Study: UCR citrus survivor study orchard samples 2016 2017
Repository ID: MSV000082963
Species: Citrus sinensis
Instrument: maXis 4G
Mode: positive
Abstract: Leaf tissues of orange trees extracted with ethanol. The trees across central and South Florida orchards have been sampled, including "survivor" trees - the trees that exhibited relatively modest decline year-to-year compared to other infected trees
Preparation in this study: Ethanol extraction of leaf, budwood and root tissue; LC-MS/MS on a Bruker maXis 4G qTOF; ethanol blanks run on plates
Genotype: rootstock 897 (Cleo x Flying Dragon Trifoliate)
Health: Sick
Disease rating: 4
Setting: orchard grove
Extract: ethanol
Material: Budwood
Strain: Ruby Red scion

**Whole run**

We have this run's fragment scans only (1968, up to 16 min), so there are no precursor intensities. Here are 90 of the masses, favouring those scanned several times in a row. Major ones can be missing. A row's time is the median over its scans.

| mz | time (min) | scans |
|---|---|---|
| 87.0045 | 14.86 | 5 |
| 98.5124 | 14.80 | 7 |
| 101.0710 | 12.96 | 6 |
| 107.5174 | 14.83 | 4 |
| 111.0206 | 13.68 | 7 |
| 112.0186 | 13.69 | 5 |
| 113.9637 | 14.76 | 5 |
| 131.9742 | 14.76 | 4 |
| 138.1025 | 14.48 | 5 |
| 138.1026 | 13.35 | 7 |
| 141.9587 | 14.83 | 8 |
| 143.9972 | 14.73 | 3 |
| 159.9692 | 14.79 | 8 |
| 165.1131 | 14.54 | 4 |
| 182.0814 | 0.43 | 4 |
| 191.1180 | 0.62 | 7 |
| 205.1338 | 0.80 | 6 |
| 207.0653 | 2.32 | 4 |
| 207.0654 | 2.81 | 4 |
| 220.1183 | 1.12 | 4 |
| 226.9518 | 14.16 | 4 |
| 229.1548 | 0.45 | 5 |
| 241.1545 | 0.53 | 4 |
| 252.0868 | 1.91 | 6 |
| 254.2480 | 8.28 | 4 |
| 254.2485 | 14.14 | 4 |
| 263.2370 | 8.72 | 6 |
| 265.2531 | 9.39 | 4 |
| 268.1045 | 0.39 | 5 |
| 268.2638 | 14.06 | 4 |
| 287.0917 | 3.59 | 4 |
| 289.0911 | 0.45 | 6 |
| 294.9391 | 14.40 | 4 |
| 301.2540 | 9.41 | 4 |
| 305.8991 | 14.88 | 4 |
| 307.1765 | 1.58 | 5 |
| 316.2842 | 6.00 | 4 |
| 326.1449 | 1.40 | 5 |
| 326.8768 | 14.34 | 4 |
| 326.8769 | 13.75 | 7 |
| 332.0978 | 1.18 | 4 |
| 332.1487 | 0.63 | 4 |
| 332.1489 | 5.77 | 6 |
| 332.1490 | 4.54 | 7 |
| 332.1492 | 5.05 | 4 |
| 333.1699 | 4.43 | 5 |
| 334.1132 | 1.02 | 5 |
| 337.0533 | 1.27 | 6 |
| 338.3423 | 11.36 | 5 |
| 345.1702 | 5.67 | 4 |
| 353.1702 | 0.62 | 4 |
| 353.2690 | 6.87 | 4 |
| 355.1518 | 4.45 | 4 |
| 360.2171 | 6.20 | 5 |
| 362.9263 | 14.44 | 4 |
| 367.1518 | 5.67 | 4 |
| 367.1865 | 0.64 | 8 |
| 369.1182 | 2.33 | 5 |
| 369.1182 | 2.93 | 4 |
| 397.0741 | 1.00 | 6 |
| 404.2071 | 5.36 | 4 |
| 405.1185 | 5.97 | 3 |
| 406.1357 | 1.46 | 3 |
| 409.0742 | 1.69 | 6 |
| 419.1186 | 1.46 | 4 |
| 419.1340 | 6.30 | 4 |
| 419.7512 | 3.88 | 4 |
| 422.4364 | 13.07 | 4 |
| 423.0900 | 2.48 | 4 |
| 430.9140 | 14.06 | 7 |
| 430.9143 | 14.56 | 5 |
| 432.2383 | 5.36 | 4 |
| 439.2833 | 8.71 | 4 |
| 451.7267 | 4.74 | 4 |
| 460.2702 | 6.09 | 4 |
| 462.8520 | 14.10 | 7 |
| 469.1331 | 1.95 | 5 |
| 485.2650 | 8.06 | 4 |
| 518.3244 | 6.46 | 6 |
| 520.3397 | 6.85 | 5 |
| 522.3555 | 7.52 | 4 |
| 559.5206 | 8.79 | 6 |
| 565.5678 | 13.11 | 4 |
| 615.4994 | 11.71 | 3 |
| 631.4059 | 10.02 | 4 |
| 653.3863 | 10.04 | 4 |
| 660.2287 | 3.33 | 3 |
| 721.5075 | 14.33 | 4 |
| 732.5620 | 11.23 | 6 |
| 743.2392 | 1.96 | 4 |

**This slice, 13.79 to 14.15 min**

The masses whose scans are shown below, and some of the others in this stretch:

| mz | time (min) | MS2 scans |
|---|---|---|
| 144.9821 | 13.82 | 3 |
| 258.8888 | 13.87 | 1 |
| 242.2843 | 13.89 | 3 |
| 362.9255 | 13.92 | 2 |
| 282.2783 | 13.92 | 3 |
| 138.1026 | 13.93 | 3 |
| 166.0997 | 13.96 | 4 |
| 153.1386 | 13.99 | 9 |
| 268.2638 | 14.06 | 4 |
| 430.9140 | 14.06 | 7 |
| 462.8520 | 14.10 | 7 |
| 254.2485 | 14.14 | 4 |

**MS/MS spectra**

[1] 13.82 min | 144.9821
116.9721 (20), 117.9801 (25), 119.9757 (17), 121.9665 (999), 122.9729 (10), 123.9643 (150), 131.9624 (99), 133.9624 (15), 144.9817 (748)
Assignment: Likely inorganic or metal-containing ion. (p = 0.80)

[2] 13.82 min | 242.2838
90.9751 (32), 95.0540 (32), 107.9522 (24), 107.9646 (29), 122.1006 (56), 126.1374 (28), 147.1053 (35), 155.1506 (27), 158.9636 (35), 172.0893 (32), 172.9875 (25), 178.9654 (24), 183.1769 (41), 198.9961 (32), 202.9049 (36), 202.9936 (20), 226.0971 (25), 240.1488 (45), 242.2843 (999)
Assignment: The ion is C16H36N+. This scan alone may not settle the call.

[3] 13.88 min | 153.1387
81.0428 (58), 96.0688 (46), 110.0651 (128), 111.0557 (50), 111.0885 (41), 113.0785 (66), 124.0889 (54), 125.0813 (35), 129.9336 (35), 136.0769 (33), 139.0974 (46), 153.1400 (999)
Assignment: The ion is C9H17N2+. This scan alone may not settle the call.

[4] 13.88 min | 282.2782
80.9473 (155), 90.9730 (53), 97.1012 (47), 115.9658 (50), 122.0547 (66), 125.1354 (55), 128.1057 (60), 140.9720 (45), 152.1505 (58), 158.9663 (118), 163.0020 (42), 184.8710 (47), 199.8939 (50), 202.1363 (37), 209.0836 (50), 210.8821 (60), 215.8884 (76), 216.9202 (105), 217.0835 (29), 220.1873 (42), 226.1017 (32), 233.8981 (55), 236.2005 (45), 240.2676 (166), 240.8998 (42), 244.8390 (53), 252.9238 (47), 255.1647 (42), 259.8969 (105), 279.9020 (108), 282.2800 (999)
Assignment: Best ion formula, uncertain: C18H36NO+. This scan alone may not settle the call.

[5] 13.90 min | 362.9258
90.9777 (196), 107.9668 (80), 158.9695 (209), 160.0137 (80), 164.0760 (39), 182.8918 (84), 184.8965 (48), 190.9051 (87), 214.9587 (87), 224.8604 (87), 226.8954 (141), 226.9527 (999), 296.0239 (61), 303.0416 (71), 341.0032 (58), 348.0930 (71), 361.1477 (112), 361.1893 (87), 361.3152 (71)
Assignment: Likely salt cluster ion. (p = 0.65)

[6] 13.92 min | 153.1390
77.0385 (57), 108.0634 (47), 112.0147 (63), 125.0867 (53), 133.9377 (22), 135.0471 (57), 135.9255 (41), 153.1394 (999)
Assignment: Best ion formula, uncertain: C9H17N2+. This scan alone may not settle the call.

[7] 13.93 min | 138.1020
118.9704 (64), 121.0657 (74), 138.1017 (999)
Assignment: Best ion formula, uncertain: C7H12N3+. This scan alone may not settle the call.

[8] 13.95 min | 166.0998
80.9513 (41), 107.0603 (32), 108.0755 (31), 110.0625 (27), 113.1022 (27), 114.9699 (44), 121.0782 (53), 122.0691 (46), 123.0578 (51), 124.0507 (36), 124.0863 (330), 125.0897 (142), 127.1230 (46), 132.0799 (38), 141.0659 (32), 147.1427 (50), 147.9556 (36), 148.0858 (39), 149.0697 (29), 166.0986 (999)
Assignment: Mass differences fit CH3NO to 121.0782.

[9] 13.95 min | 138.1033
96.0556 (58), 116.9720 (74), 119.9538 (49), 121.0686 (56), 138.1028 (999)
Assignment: Best ion formula, uncertain: C7H12N3+. This scan alone may not settle the call.

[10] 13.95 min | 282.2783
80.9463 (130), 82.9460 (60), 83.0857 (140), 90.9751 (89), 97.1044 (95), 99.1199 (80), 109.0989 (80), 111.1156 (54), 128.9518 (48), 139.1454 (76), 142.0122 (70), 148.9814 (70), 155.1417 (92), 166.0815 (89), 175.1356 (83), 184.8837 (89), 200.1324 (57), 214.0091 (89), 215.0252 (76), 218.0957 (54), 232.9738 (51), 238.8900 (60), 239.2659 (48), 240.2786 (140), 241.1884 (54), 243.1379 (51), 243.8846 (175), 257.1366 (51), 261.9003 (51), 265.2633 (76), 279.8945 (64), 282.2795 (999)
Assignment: Best ion formula, uncertain: C18H36NO+. This scan alone may not settle the call.

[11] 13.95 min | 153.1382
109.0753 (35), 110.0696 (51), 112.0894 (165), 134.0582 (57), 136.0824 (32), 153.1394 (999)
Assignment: Best ion formula, uncertain: C9H17N2+. This scan alone may not settle the call.

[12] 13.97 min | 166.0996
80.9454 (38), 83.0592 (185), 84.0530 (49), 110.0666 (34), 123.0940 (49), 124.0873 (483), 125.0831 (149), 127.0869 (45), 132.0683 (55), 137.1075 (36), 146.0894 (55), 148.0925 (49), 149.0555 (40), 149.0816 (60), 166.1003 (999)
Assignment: Mass differences fit HNCO to 123.0940.

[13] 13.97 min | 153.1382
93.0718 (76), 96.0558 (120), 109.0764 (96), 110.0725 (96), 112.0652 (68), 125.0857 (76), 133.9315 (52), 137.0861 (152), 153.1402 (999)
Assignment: The ion is C9H17N2+. This scan alone may not settle the call.

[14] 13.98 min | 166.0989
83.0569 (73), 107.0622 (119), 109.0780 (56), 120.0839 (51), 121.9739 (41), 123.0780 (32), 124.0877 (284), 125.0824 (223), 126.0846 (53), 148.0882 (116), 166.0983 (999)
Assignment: Mass differences fit H2O to 148.0882, C2H2O to 124.0877.

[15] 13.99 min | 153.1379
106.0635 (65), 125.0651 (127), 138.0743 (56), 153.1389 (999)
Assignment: Best ion formula, uncertain: C9H17N2+. This scan alone may not settle the call.

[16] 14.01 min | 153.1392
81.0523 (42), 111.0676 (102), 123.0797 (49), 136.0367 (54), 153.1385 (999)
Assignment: Best ion formula, uncertain: C9H17N2+. This scan alone may not settle the call.

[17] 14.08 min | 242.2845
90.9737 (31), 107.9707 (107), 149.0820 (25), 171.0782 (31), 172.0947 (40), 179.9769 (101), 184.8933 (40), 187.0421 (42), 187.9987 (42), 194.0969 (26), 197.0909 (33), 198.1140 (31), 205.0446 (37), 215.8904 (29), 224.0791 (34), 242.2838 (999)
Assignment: The ion is C16H36N+.

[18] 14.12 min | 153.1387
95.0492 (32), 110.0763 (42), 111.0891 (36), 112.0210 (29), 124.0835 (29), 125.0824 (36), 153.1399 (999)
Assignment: Best ion formula, uncertain: C9H17N2+.

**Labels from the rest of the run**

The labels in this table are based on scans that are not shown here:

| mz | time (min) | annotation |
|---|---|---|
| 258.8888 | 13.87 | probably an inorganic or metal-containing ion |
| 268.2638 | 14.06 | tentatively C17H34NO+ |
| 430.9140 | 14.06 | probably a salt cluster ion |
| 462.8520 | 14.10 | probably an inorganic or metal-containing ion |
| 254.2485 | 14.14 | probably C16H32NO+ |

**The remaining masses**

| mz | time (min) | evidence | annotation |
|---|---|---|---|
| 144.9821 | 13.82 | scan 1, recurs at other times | probably an inorganic or metal-containing ion (perhaps background, or a peak's tail) |
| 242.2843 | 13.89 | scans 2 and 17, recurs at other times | probably C16H36N+ (perhaps background, or a peak's tail) |
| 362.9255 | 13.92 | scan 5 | probably a salt cluster ion |
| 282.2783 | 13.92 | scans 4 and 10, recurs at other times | tentatively C18H36NO+ (perhaps background, or a peak's tail) |
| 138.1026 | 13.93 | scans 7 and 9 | tentatively C7H12N3+ |
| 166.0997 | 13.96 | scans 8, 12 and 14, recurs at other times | unknown (perhaps background, or a peak's tail) |
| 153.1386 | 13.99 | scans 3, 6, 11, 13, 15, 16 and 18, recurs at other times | probably C9H17N2+ (perhaps background, or a peak's tail) |